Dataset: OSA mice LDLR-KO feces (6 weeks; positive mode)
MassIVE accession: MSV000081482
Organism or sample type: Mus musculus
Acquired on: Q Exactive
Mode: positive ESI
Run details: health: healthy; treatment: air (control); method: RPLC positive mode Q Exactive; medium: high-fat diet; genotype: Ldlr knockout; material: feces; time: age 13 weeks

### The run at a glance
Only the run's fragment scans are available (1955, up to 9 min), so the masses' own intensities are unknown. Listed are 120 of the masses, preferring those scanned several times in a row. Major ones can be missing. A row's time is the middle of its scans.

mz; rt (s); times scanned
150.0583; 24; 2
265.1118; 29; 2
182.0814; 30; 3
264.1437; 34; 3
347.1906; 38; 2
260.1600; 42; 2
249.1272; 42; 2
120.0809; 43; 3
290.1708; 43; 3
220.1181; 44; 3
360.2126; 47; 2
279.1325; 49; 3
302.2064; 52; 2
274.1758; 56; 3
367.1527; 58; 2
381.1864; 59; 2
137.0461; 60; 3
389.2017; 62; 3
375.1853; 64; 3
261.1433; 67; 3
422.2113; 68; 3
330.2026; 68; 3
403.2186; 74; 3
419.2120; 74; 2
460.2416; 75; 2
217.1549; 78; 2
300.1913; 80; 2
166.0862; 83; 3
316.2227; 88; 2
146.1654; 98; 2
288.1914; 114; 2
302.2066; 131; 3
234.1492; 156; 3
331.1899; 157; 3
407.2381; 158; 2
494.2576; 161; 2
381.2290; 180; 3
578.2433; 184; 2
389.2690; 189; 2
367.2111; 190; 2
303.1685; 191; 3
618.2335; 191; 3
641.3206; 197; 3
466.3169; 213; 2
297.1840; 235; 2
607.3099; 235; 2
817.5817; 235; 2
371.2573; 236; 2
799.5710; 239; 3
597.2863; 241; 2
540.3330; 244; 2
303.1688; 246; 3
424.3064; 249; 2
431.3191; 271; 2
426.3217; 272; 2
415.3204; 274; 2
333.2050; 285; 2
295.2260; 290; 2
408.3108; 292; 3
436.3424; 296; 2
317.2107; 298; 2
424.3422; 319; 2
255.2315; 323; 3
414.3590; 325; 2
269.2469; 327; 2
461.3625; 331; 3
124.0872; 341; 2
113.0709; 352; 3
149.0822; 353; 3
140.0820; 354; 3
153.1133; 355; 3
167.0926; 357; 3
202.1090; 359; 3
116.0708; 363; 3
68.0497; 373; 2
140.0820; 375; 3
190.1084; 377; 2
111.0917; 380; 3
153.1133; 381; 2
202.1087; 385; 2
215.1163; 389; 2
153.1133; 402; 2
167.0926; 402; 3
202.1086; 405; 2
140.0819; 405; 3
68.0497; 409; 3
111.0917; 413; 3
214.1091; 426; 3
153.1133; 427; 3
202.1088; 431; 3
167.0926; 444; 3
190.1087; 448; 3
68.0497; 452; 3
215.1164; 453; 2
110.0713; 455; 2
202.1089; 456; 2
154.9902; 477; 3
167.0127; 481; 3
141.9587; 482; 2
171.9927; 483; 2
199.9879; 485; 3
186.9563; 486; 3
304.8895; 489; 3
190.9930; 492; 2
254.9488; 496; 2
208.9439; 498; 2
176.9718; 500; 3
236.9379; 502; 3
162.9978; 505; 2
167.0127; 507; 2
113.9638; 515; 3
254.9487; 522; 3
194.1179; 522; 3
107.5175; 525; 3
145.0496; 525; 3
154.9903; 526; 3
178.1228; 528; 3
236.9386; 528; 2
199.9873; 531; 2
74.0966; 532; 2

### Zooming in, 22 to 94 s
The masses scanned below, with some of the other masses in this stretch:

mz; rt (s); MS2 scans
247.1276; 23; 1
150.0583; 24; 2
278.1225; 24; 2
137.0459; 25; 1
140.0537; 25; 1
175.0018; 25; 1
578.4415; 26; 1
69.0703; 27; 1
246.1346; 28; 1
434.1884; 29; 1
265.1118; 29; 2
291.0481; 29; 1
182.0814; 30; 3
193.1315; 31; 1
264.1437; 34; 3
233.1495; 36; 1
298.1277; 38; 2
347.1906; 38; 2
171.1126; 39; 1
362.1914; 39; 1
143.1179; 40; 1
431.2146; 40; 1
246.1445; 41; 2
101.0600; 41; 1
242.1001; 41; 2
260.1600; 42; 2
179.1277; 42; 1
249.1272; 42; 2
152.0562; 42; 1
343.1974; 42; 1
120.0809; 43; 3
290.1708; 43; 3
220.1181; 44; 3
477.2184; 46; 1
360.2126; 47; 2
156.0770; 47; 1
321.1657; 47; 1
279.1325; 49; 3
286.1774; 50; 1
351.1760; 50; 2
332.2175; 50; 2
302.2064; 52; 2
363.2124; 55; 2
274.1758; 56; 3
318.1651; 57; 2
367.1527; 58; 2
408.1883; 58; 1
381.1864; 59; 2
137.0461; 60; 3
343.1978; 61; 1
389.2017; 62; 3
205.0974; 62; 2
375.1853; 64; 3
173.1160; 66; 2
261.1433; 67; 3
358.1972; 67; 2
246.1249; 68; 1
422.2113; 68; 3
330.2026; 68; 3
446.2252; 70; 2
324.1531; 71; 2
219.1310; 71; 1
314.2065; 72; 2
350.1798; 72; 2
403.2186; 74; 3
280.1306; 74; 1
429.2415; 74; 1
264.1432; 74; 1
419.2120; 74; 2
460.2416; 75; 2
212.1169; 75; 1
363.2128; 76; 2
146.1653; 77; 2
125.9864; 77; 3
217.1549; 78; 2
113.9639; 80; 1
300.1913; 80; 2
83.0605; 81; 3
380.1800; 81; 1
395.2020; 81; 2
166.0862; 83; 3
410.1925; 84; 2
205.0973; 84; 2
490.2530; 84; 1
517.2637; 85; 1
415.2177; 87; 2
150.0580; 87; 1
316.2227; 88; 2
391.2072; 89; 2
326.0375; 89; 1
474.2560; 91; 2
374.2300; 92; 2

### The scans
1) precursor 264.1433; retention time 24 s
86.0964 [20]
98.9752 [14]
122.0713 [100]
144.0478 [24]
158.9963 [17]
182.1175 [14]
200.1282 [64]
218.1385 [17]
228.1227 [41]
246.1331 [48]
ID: Precursor loses H2O to 246.1331, 2 H2O to 228.1227, CH2O2 to 218.1385, CH2O2 + H2O to 200.1282. Likely formula C11H21NO6 ([M+H]+, ion C11H22NO6+). Estimated probability 0.90. Class: Carboxylic acids and derivatives. A better scan would help confirm this.
Possible structures for C11H21NO6 [M+H]+ (probability):
- CC(C)CC(NCC(=O)C(O)C(O)CO)C(=O)O (17%)
- CC(C)CC(NCC1(O)OCC(O)C1O)C(=O)O (in silico) (5%)
- other (78%)

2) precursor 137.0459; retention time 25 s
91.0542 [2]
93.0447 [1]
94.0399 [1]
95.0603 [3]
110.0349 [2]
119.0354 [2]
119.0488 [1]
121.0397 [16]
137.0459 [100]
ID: Precursor loses H2O to 119.0354, HCN to 110.0349. Fragment formulas: 119.0354 C5H3N4+, 110.0349 C4H4N3O+, 94.0399 C4H4N3+. Likely formula C5H4N4O ([M+H]+, ion C5H5N4O+).

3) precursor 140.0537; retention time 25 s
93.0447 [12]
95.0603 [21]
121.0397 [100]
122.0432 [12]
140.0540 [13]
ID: Likely Urocanic acid, O=C(O)C=Cc1cnc[nH]1 (C6H6N2O2, [M+H]+). What was isolated is the M+1 isotope of that ion. Estimated probability 0.75.

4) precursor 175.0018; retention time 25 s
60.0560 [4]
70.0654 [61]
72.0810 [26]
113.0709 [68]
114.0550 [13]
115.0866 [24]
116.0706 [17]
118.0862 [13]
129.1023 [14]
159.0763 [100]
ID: Appears at about the same time as scan 2, and together they fit one molecule, C5H4N4O, as [M+H]+ there and [M+K]+ here. The ion is then C5H4KN4O+.

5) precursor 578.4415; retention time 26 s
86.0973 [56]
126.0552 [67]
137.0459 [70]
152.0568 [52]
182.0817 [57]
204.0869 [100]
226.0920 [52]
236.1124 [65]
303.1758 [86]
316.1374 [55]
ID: By mass alone: 86.0973 C5H12N+. Possible markers: 86.0973 (leucine or isoleucine immonium).

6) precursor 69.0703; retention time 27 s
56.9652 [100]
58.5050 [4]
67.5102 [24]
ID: Ion formula probably C5H9+. This ion alone may not settle the call. Some main peaks are unassigned, so the spectrum may be mixed.

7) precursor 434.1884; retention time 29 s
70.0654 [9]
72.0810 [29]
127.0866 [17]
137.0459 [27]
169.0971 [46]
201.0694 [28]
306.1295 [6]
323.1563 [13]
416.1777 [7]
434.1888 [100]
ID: Precursor loses H2O to 416.1777. Peaks explained: 416.1777 C17H30N5O3S2+, 323.1563 C12H27N4O2S2+, 169.0971 C8H13N2O2+, 127.0866 C6H11N2O+, 72.0810 C4H10N+, 70.0654 C4H8N+. Likely formula C17H31N5O4S2 ([M+H]+, ion C17H32N5O4S2+). Estimated probability 0.86. Class: Carboxylic acids and derivatives.

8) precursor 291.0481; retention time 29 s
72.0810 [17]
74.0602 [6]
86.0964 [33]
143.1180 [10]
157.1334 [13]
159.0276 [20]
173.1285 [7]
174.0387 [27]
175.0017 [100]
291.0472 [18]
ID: Peaks explained: 74.0602 C3H8NO+, 72.0810 C4H10N+. [M+K]+ of C10H12N4O4; best candidate, uncertain: Deoxyinosine, O=c1[nH]cnc2c1ncn2C1CC(O)C(CO)O1. Estimated probability 0.53.
Possible structures for C10H12N4O4 [M+K]+ (probability):
- Deoxyinosine, O=c1[nH]cnc2c1ncn2C1CC(O)C(CO)O1 (53%)
- other (47%)

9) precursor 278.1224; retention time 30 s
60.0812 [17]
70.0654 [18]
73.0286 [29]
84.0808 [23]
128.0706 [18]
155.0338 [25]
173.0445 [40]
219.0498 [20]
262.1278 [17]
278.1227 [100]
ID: Precursor loses C3H9N to 219.0498. Fragments: 173.0445 C7H9O5+, 73.0286 C3H5O2+. Ion formula probably C11H20NO7+. Estimated probability 0.53.

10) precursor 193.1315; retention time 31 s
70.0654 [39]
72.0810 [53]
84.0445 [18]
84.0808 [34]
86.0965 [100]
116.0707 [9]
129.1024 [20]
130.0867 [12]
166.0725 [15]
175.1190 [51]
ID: By mass alone: 86.0965 C5H12N+, 84.0808 C5H10N+, 84.0445 C4H6NO+, 72.0810 C4H10N+, 70.0654 C4H8N+. Possible markers: 86.0965 (leucine or isoleucine immonium), 84.0808 (lysine or pipecolate immonium), 84.0445 (glutamate or glutamine fragment).

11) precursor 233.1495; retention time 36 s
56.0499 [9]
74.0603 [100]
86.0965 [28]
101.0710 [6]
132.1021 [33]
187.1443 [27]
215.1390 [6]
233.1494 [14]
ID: Precursor loses CH2O2 to 187.1443. Peaks explained: 187.1443 C9H19N2O2+, 132.1021 C6H14NO2+, 86.0965 C5H12N+, 74.0603 C3H8NO+. Likely formula C10H20N2O4 ([M+H]+, ion C10H21N2O4+). Estimated probability 0.99. Class: Carboxylic acids and derivatives.

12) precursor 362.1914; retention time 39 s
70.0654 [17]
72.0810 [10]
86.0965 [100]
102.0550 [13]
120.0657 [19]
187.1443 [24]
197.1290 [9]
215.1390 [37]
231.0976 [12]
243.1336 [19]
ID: Fragments: 215.1390 C10H19N2O3+, 86.0965 C5H12N+. Likely formula C15H27N3O7 ([M+H]+, ion C15H28N3O7+). Estimated probability 0.99. Class: Polypeptides.
Possible structures for C15H27N3O7 [M+H]+ (probability):
- Leu-Glu-Thr, CC(C)CC(N)C(=O)NC(CCC(=O)O)C(=O)NC(C(=O)O)C(C)O (9%)
- Ile-Glu-Thr, CCC(C)C(N)C(=O)NC(CCC(=O)O)C(=O)NC(C(=O)O)C(C)O (5%)
- Leu-Thr-Glu, CC(C)CC(N)C(=O)NC(C(=O)NC(CCC(=O)O)C(=O)O)C(C)O (4%)
- other (82%)

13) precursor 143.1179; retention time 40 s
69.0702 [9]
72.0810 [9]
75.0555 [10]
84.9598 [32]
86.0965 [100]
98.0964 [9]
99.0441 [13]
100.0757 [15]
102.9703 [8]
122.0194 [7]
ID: Peaks explained: 100.0757 C5H10NO+, 86.0965 C5H12N+. Ion formula probably C7H15N2O+. Estimated probability 0.81.

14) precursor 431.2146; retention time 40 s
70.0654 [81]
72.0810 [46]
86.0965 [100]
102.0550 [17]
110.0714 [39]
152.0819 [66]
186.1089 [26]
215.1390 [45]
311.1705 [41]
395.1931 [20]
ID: Precursor loses 2 H2O to 395.1931. Likely formula C18H30N4O8 ([M+H]+, ion C18H31N4O8+). A better scan would help confirm this. Estimated probability 0.72.

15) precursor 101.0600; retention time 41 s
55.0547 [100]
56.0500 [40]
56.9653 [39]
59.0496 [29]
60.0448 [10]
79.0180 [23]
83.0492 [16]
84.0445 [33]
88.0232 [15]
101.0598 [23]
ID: Precursor loses H2O to 83.0492, C2H2O to 59.0496, CH2O2 to 55.0547. Assigned ions: 83.0492 C5H7O+, 59.0496 C3H7O+, 55.0547 C4H7+. Likely formula C5H8O2 ([M+H]+, ion C5H9O2+).

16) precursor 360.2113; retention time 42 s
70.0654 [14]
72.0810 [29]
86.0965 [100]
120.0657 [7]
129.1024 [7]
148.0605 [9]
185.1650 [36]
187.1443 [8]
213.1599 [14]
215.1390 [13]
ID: Likely formula C16H29N3O6 ([M+H]+, ion C16H30N3O6+). A better scan would help confirm this. Estimated probability 0.86.
Possible structures for C16H29N3O6 [M+H]+ (probability):
- Val-Ile-Glu, CCC(C)C(NC(=O)C(N)C(C)C)C(=O)NC(CCC(=O)O)C(=O)O (5%)
- Leu-Val-Glu, CC(C)CC(N)C(=O)NC(C(=O)NC(CCC(=O)O)C(=O)O)C(C)C (4%)
- Ile-Val-Glu, CCC(C)C(N)C(=O)NC(C(=O)NC(CCC(=O)O)C(=O)O)C(C)C (3%)
- other (88%)

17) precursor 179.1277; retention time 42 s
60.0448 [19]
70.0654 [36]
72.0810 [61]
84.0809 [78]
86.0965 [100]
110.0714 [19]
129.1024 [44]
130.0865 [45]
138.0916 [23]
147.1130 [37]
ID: By mass alone: 86.0965 C5H12N+, 84.0809 C5H10N+, 72.0810 C4H10N+, 70.0654 C4H8N+. Possible markers: 86.0965 (leucine or isoleucine immonium), 84.0809 (lysine or pipecolate immonium), 70.0654 (proline immonium).

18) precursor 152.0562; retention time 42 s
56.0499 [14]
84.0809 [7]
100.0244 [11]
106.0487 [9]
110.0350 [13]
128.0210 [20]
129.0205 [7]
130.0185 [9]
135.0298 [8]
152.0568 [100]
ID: Precursor loses NH3 to 135.0298. The ion is C5H6N5O+.

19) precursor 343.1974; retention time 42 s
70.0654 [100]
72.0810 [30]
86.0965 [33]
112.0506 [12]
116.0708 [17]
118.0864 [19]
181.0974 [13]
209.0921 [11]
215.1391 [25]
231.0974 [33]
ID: Peaks explained: 231.0974 C9H15N2O5+, 215.1391 C10H19N2O3+, 118.0864 C5H12NO2+, 86.0965 C5H12N+, 72.0810 C4H10N+, 70.0654 C4H8N+. [M+H]+ of C15H26N4O5; a weak lead is Leu-Asn-Pro, CC(C)CC(N)C(=O)NC(CC(N)=O)C(=O)N1CCCC1C(=O)O or something close to it. Estimated probability 0.52.
Possible structures for C15H26N4O5 [M+H]+ (probability):
- Leu-Asn-Pro, CC(C)CC(N)C(=O)NC(CC(N)=O)C(=O)N1CCCC1C(=O)O (12%)
- Ile-Asn-Pro, CCC(C)C(N)C(=O)NC(CC(N)=O)C(=O)N1CCCC1C(=O)O (6%)
- other (82%)

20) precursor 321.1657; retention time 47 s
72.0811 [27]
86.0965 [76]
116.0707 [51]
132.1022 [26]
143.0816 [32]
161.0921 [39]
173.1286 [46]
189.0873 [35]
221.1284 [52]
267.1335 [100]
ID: Precursor loses 3 H2O to 267.1335. By mass alone: 116.0707 C5H10NO2+, 86.0965 C5H12N+, 72.0811 C4H10N+. Possible markers: 86.0965 (leucine or isoleucine immonium). Tentative formulas, best first: C13H25N2O7+ 0.37.

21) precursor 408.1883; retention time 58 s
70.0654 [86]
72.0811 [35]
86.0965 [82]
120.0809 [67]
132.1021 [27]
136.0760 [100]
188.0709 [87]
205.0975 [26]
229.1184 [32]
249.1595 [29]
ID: By mass alone: 120.0809 C8H10N+, 86.0965 C5H12N+, 72.0811 C4H10N+, 70.0654 C4H8N+. Possible markers: 120.0809 (phenylalanine immonium), 86.0965 (leucine or isoleucine immonium), 70.0654 (proline immonium).

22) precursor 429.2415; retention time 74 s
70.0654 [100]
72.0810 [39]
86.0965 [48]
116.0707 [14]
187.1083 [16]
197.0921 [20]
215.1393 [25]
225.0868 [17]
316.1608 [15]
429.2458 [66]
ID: By mass alone: 116.0707 C5H10NO2+, 86.0965 C5H12N+, 72.0810 C4H10N+, 70.0654 C4H8N+. Possible markers: 86.0965 (leucine or isoleucine immonium), 70.0654 (proline immonium). Tentative formulas, best first: C21H37N2O5S+ 0.14.

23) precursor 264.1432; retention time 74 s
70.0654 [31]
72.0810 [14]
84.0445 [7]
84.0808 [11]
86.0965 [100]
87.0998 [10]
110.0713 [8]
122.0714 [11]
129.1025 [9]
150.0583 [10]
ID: Precursor loses C6H12O6 to 84.0808. Tentative formulas, best first: C11H22NO6+ 0.70. If right, neutral C11H21NO6, [M+H]+. Assuming C11H22NO6+: assigned ions: 86.0965 C5H12N+, 84.0808 C5H10N+, 72.0810 C4H10N+, 70.0654 C4H8N+.

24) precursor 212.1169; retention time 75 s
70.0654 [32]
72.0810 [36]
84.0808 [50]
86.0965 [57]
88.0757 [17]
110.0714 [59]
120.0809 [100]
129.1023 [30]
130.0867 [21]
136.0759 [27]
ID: By mass alone: 120.0809 C8H10N+, 86.0965 C5H12N+, 84.0808 C5H10N+, 72.0810 C4H10N+, 70.0654 C4H8N+. Possible markers: 120.0809 (phenylalanine immonium), 86.0965 (leucine or isoleucine immonium), 84.0808 (lysine or pipecolate immonium). Tentative formulas, best first: C13H14N3+ 0.46.

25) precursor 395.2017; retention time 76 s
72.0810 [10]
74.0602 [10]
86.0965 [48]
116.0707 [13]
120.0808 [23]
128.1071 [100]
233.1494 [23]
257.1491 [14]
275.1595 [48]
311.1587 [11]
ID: Precursor loses C6H10O5 to 233.1494. Peaks explained: 275.1595 C12H23N2O5+, 257.1491 C12H21N2O4+, 233.1494 C10H21N2O4+, 128.1071 C7H14NO+, 120.0808 C8H10N+, 86.0965 C5H12N+. Ion formula probably C16H31N2O9+. Estimated probability 0.64.

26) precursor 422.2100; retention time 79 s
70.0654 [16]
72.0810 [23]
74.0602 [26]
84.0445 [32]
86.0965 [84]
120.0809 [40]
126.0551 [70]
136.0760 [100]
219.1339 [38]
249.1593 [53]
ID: By mass alone: 120.0809 C8H10N+, 86.0965 C5H12N+, 84.0445 C4H6NO+, 74.0602 C3H8NO+, 72.0810 C4H10N+. Possible markers: 120.0809 (phenylalanine immonium), 86.0965 (leucine or isoleucine immonium), 84.0445 (glutamate or glutamine fragment). Tentative formulas, best first: C21H32N3O4S+ 0.17.

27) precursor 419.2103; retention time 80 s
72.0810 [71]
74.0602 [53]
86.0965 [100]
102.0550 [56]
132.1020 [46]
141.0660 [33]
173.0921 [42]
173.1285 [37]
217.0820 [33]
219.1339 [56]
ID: Fragments: 219.1339 C9H19N2O4+, 102.0550 C4H8NO2+, 86.0965 C5H12N+, 72.0810 C4H10N+. Likely formula C17H30N4O8 ([M+H]+, ion C17H31N4O8+). Estimated probability 0.77.

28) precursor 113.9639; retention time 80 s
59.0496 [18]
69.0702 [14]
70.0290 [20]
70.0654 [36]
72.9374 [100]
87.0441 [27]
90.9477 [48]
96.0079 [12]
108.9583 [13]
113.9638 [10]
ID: Probably not a sample metabolite as such: iron adduct ion, FeC2H4NO+. Estimated probability 0.97.

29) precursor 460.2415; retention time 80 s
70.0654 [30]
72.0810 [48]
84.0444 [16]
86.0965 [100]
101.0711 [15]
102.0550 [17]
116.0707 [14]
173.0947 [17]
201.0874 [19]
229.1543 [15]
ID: Peaks explained: 201.0874 C8H13N2O4+, 86.0965 C5H12N+, 72.0810 C4H10N+, 70.0654 C4H8N+. Likely formula C19H33N5O8 ([M+H]+, ion C19H34N5O8+). Estimated probability 0.85.

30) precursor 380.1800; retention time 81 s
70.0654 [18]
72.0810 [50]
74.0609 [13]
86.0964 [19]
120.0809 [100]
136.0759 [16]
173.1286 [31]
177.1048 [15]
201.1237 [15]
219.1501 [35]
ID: Likely Val-Phe-Asp, CC(C)C(N)C(=O)NC(Cc1ccccc1)C(=O)NC(CC(=O)O)C(=O)O or a close isomer (C18H25N3O6, [M+H]+). Estimated probability 0.70. Class: Polypeptides.

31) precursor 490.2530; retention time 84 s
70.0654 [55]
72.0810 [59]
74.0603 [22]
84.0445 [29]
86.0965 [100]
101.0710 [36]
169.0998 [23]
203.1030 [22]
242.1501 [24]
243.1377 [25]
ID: By mass alone: 101.0710 C4H9N2O+, 86.0965 C5H12N+, 84.0445 C4H6NO+, 72.0810 C4H10N+, 70.0654 C4H8N+. Possible markers: 86.0965 (leucine or isoleucine immonium), 84.0445 (glutamate or glutamine fragment), 70.0654 (proline immonium).

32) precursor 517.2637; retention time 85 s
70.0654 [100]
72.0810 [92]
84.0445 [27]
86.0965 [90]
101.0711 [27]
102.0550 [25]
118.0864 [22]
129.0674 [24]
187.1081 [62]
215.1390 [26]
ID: Ion formula probably C21H37N6O9+. The call may need more than this one scan. Estimated probability 0.57.

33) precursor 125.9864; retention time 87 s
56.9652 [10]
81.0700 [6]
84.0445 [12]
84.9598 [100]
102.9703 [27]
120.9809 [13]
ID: Probably not a sample metabolite as such: calcium adduct ion, CaC3H4NO2+. Estimated probability 0.65.

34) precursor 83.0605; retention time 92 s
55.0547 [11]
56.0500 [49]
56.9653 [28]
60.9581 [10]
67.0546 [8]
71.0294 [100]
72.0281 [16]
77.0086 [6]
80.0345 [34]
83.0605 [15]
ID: Precursor loses HCN to 56.0500. Ion formula probably C4H7N2+. The call may need more than this one scan. Some main peaks are unassigned, so the spectrum may be mixed.

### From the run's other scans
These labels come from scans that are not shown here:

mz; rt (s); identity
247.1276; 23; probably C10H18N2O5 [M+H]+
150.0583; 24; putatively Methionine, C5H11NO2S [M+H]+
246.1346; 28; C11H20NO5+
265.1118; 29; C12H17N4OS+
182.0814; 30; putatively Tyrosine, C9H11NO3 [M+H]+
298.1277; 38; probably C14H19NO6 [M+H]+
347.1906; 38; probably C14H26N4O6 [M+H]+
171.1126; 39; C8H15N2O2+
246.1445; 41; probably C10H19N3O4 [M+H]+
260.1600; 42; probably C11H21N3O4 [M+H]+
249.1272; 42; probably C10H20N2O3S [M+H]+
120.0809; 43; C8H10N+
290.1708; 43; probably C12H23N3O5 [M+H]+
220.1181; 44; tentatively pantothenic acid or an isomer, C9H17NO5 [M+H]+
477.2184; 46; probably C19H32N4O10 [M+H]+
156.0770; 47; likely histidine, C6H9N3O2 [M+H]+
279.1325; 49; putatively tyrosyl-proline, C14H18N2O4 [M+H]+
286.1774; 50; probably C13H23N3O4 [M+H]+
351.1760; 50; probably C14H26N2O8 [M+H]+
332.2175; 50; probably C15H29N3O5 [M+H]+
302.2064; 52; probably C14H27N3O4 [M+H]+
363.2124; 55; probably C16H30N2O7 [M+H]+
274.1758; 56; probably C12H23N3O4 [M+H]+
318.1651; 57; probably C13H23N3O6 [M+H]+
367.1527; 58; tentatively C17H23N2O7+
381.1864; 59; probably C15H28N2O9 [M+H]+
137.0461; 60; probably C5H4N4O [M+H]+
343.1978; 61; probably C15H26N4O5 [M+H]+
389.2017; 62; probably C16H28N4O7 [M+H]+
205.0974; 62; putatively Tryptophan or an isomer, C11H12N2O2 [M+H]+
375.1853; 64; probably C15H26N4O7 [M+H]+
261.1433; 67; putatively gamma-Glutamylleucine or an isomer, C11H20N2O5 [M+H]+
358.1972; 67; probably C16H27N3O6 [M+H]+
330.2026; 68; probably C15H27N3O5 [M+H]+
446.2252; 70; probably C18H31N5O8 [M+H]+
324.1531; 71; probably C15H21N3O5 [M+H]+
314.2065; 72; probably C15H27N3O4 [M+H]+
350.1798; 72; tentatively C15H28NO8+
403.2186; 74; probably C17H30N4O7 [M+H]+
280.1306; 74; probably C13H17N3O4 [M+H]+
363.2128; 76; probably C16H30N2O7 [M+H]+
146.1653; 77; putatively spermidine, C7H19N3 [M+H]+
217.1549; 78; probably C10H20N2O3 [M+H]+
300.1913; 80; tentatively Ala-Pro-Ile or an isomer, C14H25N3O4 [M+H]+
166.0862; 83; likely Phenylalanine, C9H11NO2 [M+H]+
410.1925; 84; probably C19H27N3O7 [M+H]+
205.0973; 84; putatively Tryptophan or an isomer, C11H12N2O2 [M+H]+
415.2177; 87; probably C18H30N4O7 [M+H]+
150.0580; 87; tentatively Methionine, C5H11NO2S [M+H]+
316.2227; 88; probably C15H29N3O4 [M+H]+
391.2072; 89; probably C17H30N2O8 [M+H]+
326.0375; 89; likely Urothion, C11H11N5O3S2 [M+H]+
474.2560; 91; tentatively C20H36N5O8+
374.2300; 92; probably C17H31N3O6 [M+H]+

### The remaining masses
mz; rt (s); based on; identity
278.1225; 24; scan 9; tentatively C11H20NO7+
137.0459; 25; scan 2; probably C5H4N4O [M+H]+
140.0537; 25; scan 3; perhaps an isotope peak of C6H7N2O2+
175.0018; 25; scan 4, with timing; probably [M+K]+ of the molecule that gives 137.0459 (C5H4N4O)
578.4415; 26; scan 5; not assigned
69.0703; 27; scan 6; tentatively C5H9+ (the spectrum may be mixed)
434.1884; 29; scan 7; probably C17H31N5O4S2 [M+H]+
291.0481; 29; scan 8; tentatively Deoxyinosine, C10H12N4O4 [M+K]+
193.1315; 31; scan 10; not assigned
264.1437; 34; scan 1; probably C11H21NO6 [M+H]+
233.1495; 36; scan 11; probably C10H20N2O4 [M+H]+
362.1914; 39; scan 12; probably C15H27N3O7 [M+H]+
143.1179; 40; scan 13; tentatively C7H15N2O+
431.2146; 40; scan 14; probably C18H30N4O8 [M+H]+
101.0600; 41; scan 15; probably C5H8O2 [M+H]+
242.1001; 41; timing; probably [M+Na]+ of the molecule that gives 220.1181 (tentatively pantothenic acid or an isomer)
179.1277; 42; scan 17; not assigned
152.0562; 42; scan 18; probably C5H6N5O+
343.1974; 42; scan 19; tentatively Leu-Asn-Pro or an isomer, C15H26N4O5 [M+H]+
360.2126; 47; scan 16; probably C16H29N3O6 [M+H]+
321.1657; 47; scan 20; not assigned
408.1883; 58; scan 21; not assigned
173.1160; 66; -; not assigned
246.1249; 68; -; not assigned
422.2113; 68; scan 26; not assigned
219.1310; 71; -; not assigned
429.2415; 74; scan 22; not assigned
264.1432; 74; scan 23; not assigned
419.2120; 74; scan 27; probably C17H30N4O8 [M+H]+
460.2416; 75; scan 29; probably C19H33N5O8 [M+H]+
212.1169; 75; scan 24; not assigned
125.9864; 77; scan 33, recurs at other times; probably a calcium adduct ion (perhaps background, or a peak's tail)
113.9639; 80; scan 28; probably an iron adduct ion
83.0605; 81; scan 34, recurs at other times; tentatively C4H7N2+ (the spectrum may be mixed) (perhaps background, or a peak's tail)
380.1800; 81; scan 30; likely Val-Phe-Asp or an isomer, C18H25N3O6 [M+H]+
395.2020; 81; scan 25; tentatively C16H31N2O9+
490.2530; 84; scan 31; not assigned
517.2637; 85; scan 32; tentatively C21H37N6O9+

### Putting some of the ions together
- At 25 s, 2 masses probably come from one molecule, C5H4N4O: 137.0459 [M+H]+ and 175.0018 [M+K]+.
- At 44 s, 2 masses probably come from one molecule, tentatively pantothenic acid or an isomer (C9H17NO5): 220.1181 [M+H]+ and 242.1001 [M+Na]+.